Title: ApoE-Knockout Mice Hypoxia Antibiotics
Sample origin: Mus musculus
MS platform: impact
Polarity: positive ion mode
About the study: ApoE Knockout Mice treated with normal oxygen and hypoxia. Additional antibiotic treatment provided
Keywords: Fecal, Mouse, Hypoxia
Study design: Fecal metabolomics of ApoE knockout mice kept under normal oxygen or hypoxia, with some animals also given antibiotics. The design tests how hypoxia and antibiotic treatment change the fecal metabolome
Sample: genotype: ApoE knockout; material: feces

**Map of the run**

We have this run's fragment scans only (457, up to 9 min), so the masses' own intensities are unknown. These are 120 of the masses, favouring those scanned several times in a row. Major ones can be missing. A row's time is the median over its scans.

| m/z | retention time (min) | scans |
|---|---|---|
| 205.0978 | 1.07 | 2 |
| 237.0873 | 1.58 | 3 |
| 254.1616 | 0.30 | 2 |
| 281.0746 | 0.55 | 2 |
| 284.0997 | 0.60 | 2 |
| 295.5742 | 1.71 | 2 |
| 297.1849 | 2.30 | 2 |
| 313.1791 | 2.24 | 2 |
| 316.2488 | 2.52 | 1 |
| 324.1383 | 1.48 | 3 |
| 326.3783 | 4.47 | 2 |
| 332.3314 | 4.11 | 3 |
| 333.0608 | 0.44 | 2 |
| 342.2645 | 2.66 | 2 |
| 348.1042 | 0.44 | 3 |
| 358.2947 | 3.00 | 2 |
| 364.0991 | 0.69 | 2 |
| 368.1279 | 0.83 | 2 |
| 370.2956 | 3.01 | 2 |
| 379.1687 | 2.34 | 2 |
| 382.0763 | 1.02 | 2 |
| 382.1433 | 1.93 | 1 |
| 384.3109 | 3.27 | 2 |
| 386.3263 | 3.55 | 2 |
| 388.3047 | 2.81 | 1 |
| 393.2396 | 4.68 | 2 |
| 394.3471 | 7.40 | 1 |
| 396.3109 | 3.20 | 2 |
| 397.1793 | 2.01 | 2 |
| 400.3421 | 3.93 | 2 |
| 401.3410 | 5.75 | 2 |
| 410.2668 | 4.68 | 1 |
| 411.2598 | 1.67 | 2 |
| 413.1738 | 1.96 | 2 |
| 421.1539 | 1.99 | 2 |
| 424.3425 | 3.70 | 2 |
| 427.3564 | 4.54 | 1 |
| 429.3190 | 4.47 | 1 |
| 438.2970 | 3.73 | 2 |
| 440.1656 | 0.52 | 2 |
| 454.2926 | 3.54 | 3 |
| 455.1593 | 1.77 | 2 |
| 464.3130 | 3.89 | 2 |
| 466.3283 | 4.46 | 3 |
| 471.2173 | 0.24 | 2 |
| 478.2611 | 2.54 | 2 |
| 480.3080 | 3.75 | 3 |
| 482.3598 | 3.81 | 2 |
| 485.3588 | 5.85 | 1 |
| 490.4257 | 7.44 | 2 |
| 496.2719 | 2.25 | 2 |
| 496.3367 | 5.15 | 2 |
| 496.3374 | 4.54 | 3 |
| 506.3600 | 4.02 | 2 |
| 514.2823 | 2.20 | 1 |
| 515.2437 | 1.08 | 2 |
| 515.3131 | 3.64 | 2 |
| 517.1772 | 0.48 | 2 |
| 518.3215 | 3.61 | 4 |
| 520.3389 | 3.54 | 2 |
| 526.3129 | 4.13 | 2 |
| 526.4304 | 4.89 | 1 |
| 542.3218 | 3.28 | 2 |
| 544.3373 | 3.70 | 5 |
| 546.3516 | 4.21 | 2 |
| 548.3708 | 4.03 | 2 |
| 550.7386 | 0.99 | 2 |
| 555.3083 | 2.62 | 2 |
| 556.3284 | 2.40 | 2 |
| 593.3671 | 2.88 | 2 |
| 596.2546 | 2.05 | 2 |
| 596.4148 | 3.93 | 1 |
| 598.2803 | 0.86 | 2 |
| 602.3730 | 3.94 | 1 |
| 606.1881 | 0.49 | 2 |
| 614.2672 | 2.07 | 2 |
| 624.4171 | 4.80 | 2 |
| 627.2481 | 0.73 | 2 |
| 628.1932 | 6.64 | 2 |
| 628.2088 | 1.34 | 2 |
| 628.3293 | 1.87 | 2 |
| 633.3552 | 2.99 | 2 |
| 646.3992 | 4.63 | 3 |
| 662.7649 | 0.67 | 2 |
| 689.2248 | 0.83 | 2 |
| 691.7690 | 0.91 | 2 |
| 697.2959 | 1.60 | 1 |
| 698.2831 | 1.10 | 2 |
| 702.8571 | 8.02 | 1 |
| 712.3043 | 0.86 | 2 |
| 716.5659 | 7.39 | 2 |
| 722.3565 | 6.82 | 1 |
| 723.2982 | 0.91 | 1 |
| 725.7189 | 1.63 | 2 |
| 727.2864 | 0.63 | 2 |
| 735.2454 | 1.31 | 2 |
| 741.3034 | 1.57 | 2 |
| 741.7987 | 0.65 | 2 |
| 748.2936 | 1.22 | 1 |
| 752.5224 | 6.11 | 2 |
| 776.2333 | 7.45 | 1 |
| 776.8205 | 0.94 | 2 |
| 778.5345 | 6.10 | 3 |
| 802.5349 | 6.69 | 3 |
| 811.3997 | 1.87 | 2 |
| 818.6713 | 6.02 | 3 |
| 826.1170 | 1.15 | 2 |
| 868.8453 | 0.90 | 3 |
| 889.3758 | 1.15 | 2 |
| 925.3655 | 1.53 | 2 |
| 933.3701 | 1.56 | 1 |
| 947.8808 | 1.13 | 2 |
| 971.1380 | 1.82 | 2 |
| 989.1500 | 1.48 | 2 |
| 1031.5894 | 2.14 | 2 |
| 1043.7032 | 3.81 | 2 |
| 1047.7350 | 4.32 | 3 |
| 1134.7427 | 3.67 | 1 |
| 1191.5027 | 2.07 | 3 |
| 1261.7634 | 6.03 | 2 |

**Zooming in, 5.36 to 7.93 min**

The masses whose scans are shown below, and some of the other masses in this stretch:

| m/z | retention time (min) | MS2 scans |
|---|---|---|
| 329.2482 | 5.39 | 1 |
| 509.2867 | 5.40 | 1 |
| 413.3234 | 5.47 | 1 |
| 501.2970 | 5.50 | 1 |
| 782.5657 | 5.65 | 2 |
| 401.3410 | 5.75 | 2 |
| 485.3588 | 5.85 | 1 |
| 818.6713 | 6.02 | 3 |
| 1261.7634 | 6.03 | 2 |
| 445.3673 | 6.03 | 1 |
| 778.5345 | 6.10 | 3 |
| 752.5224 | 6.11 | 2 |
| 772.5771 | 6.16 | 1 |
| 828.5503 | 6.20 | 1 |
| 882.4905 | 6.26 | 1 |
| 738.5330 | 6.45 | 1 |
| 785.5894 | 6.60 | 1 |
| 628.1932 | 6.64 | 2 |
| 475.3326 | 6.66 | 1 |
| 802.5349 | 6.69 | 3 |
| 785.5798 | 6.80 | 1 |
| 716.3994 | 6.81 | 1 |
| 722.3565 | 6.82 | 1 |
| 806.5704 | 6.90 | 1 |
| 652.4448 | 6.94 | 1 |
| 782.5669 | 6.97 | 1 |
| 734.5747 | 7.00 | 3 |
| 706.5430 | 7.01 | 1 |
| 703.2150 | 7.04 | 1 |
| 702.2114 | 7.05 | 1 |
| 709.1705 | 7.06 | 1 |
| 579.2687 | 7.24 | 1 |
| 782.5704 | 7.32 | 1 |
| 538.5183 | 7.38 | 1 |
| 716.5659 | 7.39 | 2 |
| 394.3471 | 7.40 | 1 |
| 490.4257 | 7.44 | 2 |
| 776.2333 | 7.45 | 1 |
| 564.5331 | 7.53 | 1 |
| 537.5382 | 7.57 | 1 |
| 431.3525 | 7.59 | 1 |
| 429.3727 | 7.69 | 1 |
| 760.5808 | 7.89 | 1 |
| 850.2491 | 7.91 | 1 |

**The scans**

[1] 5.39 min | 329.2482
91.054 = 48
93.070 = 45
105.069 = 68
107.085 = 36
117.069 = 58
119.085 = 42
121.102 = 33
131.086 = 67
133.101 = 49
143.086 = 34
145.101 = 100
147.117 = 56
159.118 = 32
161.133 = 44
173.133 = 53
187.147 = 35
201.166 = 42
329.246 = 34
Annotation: Tentative: FA 22:6 (C22H32O2, [M+H]+). Belongs to fatty acid.
Peak formulas, by exact mass: 91.054 = C7H7+ | 93.070 = C7H9+ | 105.069 = C8H9+ | 107.085 = C8H11+ | 117.069 = C9H9+ | 119.085 = C9H11+ | 121.102 = C9H13+ | 131.086 = C10H11+ | 133.101 = C10H13+ | 143.086 = C11H11+ | 145.101 = C11H13+ | 147.117 = C11H15+ | 159.118 = C12H15+ | 161.133 = C12H17+ | 173.133 = C13H17+ | 329.246 = precursor

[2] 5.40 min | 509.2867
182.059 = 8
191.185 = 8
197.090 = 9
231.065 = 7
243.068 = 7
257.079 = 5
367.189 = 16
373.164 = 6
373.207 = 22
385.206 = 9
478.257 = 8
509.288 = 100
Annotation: Best ion formula, uncertain: C29H42NaO6+. A better scan would help confirm this.

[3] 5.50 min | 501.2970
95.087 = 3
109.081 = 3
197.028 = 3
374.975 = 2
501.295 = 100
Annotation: Best ion formula, uncertain: C31H42NaO4+. This ion alone may not settle the call.

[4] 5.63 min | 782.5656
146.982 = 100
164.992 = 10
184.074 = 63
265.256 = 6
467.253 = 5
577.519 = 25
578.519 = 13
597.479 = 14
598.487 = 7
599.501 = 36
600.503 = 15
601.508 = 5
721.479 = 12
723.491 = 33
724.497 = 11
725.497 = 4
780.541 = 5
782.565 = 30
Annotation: Ion C42H82NNaO8P+, likely [M+Na]+ of C42H82NO8P; structure open. Class: Glycerophospholipids.
Peak formulas, by exact mass: 146.982 = C2H5NaO4P+ | 164.992 = C2H7NaO5P+ | 467.253 = C23H41NaO6P+ | 723.491 = C39H73NaO8P+ (loss of C3H9N) | 782.565 = precursor

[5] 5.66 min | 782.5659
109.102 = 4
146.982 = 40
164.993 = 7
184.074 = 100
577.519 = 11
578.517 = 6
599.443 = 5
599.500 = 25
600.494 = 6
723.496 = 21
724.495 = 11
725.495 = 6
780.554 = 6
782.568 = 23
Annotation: Composition C42H82NNaO8P+; not identified further. Class: Glycerophospholipids.
Peak formulas, by exact mass: 109.102 = C8H13+ | 146.982 = C2H5NaO4P+ | 164.993 = C2H7NaO5P+ | 599.500 = C37H68NaO4+ | 600.494 = C36H67NNaO4+ | 723.496 = C39H73NaO8P+ (loss of C3H9N) | 782.568 = precursor

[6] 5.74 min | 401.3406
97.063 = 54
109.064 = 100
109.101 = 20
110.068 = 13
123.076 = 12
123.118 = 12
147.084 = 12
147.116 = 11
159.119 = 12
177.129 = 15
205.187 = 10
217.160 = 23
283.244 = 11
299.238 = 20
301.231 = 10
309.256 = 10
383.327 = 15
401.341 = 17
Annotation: Composition C27H45O2+; not identified further. Class: Steroids and steroid derivatives.
Chance of each structure for C27H44O2 [M+H]+: 7-alpha-hydroxy-4-cholesten-3-one, CC(C)CCCC(C)C1CCC2C3C(O)CC4=CC(=O)CCC4(C)C3CCC12C 0.10 | CC(C)CCC(O)C(C)C1CCC2C3CCC4=CC(=O)CCC4(C)C3CCC12C 0.07 | 12alpha-Hydroxycholest-4-en-3-one, CC(C)CCCC(C)C1CCC2C3CCC4=CC(=O)CCC4(C)C3CC(O)C12C 0.07 | CC(C)CC(O)CC(C)C1CCC2C3CCC4=CC(=O)CCC4(C)C3CCC12C 0.06 | none of these 0.70
Peak formulas, by exact mass: 109.064 = C7H9O+ | 109.101 = C8H13+ | 123.118 = C9H15+ | 217.160 = C15H21O+ | 283.244 = C21H31+ | 299.238 = C21H31O+ | 401.341 = precursor

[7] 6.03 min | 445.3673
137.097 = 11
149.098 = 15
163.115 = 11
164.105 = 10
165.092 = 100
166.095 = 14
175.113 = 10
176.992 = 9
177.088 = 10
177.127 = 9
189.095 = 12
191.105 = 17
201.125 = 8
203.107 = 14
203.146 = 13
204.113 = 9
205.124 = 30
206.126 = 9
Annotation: Composition C29H49O3+; not identified further. A better scan would help confirm this.

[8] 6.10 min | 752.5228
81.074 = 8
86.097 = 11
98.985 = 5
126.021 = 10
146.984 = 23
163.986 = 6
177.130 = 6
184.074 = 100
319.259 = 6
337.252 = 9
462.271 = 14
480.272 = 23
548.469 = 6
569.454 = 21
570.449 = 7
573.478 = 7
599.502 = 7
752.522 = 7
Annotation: Likely the lipid PC 34:5 (C42H74NO8P, [M+H]+).
Peak formulas, by exact mass: 86.097 = C5H12N+ | 98.985 = H4O4P+ | 146.984 = C4H4O4P+ | 184.074 = C5H15NO4P+ | 480.272 = C22H43NO8P+ | 548.469 = C34H62NO4+ | 599.502 = C39H67O4+

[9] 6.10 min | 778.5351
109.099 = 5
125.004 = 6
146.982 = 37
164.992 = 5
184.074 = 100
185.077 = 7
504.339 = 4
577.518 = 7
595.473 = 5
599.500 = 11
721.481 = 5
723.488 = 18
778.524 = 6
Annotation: Lipid PC 36:6 (C44H76NO8P, [M+H]+); chains and positions are not fixed.
Peak formulas, by exact mass: 184.074 = C5H15NO4P+ | 577.518 = C37H69O4+ | 599.500 = C39H67O4+ | 721.481 = C41H70O8P+ (loss of C3H7N) | 723.488 = C40H70NO8P+•

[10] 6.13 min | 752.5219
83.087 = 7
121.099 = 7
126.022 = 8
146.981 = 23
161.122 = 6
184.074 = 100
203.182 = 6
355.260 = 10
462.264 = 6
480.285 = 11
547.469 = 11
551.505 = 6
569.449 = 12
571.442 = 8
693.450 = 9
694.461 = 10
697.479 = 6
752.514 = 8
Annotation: Ion C42H75NO8P+, likely [M+H]+ of C42H74NO8P; structure open. Class: Glycerophospholipids.
Peak formulas, by exact mass: 184.074 = C5H15NO4P+ | 355.260 = C17H40O5P+ | 462.264 = C22H41NO7P+ | 547.469 = C35H63O4+ | 551.505 = C35H67O4+ | 693.450 = C39H66O8P+ (loss of C3H9N) | 697.479 = C39H70O8P+ (loss of C3H5N) | 752.514 = precursor

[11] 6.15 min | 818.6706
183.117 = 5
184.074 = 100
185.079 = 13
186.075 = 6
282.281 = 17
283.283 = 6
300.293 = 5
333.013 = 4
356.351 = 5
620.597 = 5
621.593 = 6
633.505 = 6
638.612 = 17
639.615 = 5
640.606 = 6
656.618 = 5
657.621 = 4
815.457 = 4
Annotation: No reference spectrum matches. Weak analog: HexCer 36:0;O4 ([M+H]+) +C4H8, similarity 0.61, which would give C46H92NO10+. No formula scored well. Precursor loses C6H12O6 to 638.612.

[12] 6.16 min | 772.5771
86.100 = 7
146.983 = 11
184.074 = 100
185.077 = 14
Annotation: Best ion formula, uncertain: C43H81NO8P+. What was isolated is the M+2 isotope of that ion.

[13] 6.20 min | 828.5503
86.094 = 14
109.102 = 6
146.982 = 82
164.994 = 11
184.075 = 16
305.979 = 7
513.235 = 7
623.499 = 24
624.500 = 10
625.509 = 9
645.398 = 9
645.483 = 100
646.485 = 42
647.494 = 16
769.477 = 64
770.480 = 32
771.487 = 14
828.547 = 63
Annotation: Composition C46H80NNaO8P+; not identified further. Class: Glycerophospholipids.
Peak formulas, by exact mass: 109.102 = C8H13+ | 146.982 = C2H5NaO4P+ | 184.075 = C12H10NO+ | 513.235 = C27H39NaO6P+ | 769.477 = C43H71NaO8P+ (loss of C3H9N) | 828.547 = precursor

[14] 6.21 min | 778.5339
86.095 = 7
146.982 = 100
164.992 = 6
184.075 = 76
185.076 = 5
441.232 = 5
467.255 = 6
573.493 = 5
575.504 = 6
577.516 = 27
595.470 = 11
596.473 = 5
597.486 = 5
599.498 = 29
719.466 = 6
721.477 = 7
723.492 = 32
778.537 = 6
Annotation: Composition C44H77NO8P+; not identified further. Class: Glycerophospholipids. A better scan would help confirm this.
Peak formulas, by exact mass: 184.075 = C5H15NO4P+ | 467.255 = C25H40O6P+ | 575.504 = C37H67O4+ | 719.466 = C41H68O8P+ (loss of C3H9N) | 721.477 = C41H70O8P+ (loss of C3H7N) | 723.492 = C41H72O8P+ (loss of C3H5N) | 778.537 = precursor

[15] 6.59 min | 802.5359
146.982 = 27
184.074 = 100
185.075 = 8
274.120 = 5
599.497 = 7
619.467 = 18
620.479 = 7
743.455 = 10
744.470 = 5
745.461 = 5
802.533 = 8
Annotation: Likely the lipid PC 38:8 (C46H76NO8P, [M+H]+).
Peak formulas, by exact mass: 184.074 = C5H15NO4P+ | 274.120 = C12H21NO4P+ | 620.479 = C37H67NO4P+ | 802.533 = precursor

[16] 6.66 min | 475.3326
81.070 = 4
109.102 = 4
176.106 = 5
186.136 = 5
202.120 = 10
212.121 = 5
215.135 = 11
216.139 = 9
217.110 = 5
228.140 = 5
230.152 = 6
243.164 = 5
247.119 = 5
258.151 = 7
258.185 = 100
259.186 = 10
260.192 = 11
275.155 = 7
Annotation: Best ion formula, uncertain: C31H43N2O2+. A better scan would help confirm this.
Peak formulas, by exact mass: 81.070 = C6H9+ | 109.102 = C8H13+ | 216.139 = C14H18NO+ | 258.185 = C17H24NO+ | 275.155 = C19H19N2+

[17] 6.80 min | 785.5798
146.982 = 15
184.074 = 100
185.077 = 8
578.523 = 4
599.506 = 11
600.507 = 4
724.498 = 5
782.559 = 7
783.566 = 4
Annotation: Composition C43H82N2O8P+; not identified further. This ion alone may not settle the call.
Peak formulas, by exact mass: 184.074 = C5H15NO4P+ | 599.506 = C39H67O4+

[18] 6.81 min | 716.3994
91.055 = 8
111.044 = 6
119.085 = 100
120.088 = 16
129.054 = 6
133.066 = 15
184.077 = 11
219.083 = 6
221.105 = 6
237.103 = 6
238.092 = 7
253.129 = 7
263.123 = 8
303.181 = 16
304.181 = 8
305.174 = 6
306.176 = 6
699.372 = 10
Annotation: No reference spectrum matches. No formula scored well. Low-mass fragments fit 119.085 C9H11+, 111.044 C6H7O2+, 91.055 C7H7+.

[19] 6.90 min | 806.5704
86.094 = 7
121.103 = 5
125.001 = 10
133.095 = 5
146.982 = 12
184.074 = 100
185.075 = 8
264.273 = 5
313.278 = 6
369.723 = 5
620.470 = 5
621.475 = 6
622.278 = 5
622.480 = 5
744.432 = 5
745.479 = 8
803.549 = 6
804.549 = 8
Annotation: Likely the lipid PC 38:6 (C46H80NO8P, [M+H]+).
Peak formulas, by exact mass: 184.074 = C5H15NO4P+

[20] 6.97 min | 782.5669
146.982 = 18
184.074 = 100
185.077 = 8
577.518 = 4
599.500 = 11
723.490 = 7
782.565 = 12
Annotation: Composition C42H82NNaO8P+; not identified further. Class: Glycerophospholipids.
Peak formulas, by exact mass: 146.982 = C2H5NaO4P+ | 599.500 = C37H68NaO4+ | 723.490 = C39H73NaO8P+ (loss of C3H9N) | 782.565 = precursor

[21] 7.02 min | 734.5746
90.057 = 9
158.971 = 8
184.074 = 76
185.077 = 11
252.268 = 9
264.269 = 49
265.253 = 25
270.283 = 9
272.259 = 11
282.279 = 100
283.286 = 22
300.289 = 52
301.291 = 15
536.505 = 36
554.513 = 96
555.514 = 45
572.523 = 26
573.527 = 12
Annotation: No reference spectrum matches. Candidate ion formulas, none certain: C47H76NO5+, score 0.08. Precursor loses C6H10O5 to 572.523, C6H12O6 to 554.513.

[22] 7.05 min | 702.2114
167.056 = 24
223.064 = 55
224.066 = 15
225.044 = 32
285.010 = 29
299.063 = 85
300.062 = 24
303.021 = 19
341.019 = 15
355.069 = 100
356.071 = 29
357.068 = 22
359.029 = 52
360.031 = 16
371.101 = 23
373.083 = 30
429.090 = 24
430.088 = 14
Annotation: Reads as siloxane background ion.

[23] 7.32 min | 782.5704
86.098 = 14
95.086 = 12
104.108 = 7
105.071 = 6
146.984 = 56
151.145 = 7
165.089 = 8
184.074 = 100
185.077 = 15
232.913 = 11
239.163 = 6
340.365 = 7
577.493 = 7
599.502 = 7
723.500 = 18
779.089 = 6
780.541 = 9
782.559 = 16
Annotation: Ion C44H81NO8P+, likely [M+H]+ of C44H80NO8P; structure open. Class: Glycerophospholipids.
Peak formulas, by exact mass: 95.086 = C7H11+ | 146.984 = C4H4O4P+ | 184.074 = C5H15NO4P+ | 239.163 = C14H23O3+ | 577.493 = C33H70O5P+ | 599.502 = C39H67O4+ | 723.500 = C41H72O8P+ (loss of C3H9N)

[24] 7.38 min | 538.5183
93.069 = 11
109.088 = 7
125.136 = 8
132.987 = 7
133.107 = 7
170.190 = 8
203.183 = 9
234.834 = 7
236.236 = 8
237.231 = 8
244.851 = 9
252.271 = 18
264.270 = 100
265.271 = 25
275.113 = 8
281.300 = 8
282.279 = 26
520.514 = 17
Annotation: [M+H]+ of Cer 18:1;O2/16:0, C34H67NO3 (rule-based lipid annotation). Double-bond positions are not determined.
Peak formulas, by exact mass: 93.069 = C7H9+ | 170.190 = C11H24N+ | 264.270 = C18H34N+ | 282.279 = C18H36NO+

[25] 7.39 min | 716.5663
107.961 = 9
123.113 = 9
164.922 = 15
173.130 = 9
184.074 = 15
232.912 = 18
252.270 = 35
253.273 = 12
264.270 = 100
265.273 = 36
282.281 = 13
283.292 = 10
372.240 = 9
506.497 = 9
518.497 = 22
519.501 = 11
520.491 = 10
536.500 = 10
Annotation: Likely the lipid HexCer 34:1;O3 (C40H77NO9, [M+H]+).
Peak formulas, by exact mass: 252.270 = C17H34N+ | 264.270 = C18H34N+ | 282.281 = C18H36NO+ | 372.240 = C19H34NO6+ | 506.497 = C33H64NO2+ | 518.497 = C34H64NO2+ | 520.491 = C37H62N+

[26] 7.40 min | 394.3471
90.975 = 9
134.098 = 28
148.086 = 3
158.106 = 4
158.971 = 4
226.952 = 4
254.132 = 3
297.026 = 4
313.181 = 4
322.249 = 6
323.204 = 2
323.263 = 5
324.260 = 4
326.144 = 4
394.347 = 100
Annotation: Best ion formula, uncertain: C28H44N+. A better scan would help confirm this.

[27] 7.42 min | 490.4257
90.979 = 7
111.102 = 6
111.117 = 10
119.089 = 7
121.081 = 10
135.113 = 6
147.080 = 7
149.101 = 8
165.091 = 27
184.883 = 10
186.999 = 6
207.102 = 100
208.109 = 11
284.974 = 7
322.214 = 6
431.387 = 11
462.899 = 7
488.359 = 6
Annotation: Tentatively alpha-TOCHOPHERYL ACETATE, CC(=O)Oc1c(C)c(C)c2c(c1C)CCC(C)(CCCC(C)CCCC(C)CCCC(C)C)O2 or a related isomer (C31H52O3, [M+NH4]+). Class: Prenol lipids. A better scan would help confirm this.
Peak formulas, by exact mass: 111.117 = C8H15+ | 165.091 = C10H13O2+ | 207.102 = C12H15O3+ | 431.387 = C29H51O2+ (loss of C2H5NO)

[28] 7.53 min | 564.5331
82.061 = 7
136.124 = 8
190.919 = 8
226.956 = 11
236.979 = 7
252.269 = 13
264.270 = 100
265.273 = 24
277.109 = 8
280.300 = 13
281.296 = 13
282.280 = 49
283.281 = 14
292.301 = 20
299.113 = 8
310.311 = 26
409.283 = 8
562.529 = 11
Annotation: ceramide; Cer 18:1;O2/18:1; C36H69NO3; [M+H]+.
Peak formulas, by exact mass: 252.269 = C17H34N+ | 264.270 = C18H34N+ | 280.300 = C19H38N+ | 282.280 = C18H36NO+ | 292.301 = C20H38N+ | 310.311 = C20H40NO+

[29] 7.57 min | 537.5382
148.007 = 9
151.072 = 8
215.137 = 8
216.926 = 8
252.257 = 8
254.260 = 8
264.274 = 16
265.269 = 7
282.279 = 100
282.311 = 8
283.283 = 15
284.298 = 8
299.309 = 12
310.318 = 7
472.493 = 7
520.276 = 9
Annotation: Ion C34H69N2O2+, likely [M+H]+ of C34H68N2O2; structure open. A better scan would help confirm this.
Chance of each structure for C34H68N2O2 [M+H]+: N-[2-(hexadecanoylamino)ethyl]hexadecanamide, CCCCCCCCCCCCCCCC(=O)NCCNC(=O)CCCCCCCCCCCCCCC 0.17 | 2-hexyl-N-[2-(2-hexyldecanoylamino)ethyl]decanamide, CCCCCCCCC(CCCCCC)C(=O)NCCNC(=O)C(CCCCCC)CCCCCCCC 0.03 | none of these 0.80
Peak formulas, by exact mass: 282.279 = C18H36NO+

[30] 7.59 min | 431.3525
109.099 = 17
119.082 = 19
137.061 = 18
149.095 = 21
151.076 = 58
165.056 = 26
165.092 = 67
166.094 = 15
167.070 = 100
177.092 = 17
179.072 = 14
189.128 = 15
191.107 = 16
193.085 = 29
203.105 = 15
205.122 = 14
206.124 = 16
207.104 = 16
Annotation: Best ion formula, uncertain: C28H47O3+.
Chance of each structure for C28H46O3 [M+H]+: CC1=C(C)C2=C(CCC(C)(CCCC(C)CCCC(C)CCCC(C)C)O2)C(=O)C1=O 0.11 | CC(=CCC1=C(O)C(C)=C(C)C(=O)C1=O)CCCC(C)CCCC(C)CCCC(C)C 0.06 | Cc1c(O)cc2c(c1C)OC(C)(CCCC(C)CCCC(C)CCCC(C)C)CC2=O 0.05 | Cc1c(O)cc2c(c1C=O)OC(C)(CCCC(C)CCCC(C)CCCC(C)C)CC2 0.03 | none of these 0.75
Peak formulas, by exact mass: 149.095 = C10H13O+ | 151.076 = C9H11O2+ | 165.056 = C9H9O3+ | 165.092 = C10H13O2+ | 167.070 = C9H11O3+ | 177.092 = C11H13O2+ | 189.128 = C13H17O+ | 191.107 = C12H15O2+ | 205.122 = C13H17O2+

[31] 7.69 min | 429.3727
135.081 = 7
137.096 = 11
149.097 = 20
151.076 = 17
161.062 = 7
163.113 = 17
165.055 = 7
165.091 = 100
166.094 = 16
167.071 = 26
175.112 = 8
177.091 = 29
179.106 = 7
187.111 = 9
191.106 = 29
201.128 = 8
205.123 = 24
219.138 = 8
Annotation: Best ion formula, uncertain: C29H49O2+.
Peak formulas, by exact mass: 135.081 = C9H11O+ | 137.096 = C9H13O+ | 149.097 = C10H13O+ | 151.076 = C9H11O2+ | 165.091 = C10H13O2+ | 175.112 = C12H15O+ | 177.091 = C11H13O2+ | 179.106 = C11H15O2+ | 187.111 = C13H15O+ | 191.106 = C12H15O2+ | 201.128 = C14H17O+ | 205.123 = C13H17O2+ | 219.138 = C14H19O2+

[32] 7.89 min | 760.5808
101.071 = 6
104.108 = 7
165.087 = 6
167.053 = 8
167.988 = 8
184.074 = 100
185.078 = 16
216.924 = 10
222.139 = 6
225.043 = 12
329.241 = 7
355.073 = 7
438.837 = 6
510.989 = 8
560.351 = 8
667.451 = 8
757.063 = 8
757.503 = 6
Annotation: phosphatidylcholine; PC 34:1; C42H82NO8P; [M+H]+.
Peak formulas, by exact mass: 104.108 = C5H14NO+ | 184.074 = C5H15NO4P+

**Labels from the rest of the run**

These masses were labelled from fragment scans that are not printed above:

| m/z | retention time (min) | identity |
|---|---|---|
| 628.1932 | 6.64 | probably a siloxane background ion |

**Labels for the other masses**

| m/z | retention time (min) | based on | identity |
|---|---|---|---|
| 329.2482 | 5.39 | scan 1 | tentatively FA 22:6 or an isomer, C22H32O2 [M+H]+ |
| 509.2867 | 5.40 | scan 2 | tentatively C29H42NaO6+ |
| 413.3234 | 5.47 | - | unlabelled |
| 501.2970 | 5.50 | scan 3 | tentatively C31H42NaO4+ |
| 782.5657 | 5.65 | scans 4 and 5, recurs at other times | probably C42H82NO8P [M+Na]+ (perhaps background, or a peak's tail) |
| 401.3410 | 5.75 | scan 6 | C27H45O2+ |
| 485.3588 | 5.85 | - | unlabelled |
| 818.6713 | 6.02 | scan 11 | unlabelled |
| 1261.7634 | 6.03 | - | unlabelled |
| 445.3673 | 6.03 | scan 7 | probably C29H49O3+ |
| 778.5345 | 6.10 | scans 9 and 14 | PC 36:6, C44H76NO8P [M+H]+ |
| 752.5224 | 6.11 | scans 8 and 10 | likely PC 34:5, C42H74NO8P [M+H]+ |
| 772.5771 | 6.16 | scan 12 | perhaps an isotope peak of C43H81NO8P+ |
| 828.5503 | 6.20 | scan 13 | C46H80NNaO8P+ |
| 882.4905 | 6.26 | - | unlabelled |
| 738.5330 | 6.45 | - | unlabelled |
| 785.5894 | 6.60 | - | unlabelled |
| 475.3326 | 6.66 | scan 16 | tentatively C31H43N2O2+ |
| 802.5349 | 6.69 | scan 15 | likely PC 38:8, C46H76NO8P [M+H]+ |
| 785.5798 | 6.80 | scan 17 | probably C43H82N2O8P+ |
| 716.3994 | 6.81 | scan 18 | unlabelled |
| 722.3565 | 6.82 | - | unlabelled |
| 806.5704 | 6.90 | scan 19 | likely PC 38:6, C46H80NO8P [M+H]+ |
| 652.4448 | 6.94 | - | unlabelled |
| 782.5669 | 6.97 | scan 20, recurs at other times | C42H82NNaO8P+ (perhaps background, or a peak's tail) |
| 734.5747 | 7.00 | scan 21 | unlabelled |
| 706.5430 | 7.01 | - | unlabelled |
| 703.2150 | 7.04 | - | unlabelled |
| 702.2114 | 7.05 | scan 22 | probably a siloxane background ion |
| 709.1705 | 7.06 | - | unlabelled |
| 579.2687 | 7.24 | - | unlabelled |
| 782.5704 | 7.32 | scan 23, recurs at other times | probably C44H80NO8P [M+H]+ (perhaps background, or a peak's tail) |
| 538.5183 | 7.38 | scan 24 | Cer 18:1;O2/16:0, C34H67NO3 [M+H]+ |
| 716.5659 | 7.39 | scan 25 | likely HexCer 34:1;O3, C40H77NO9 [M+H]+ |
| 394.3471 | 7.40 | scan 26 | tentatively C28H44N+ |
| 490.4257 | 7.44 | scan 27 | tentatively alpha-TOCHOPHERYL ACETATE or an isomer, C31H52O3 [M+NH4]+ |
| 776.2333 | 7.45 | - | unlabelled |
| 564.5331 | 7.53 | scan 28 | Cer 18:1;O2/18:1, C36H69NO3 [M+H]+ |
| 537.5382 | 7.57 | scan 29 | probably C34H68N2O2 [M+H]+ |
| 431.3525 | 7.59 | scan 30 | tentatively C28H47O3+ |
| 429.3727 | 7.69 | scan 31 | tentatively C29H49O2+ |
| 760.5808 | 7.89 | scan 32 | PC 34:1, C42H82NO8P [M+H]+ |
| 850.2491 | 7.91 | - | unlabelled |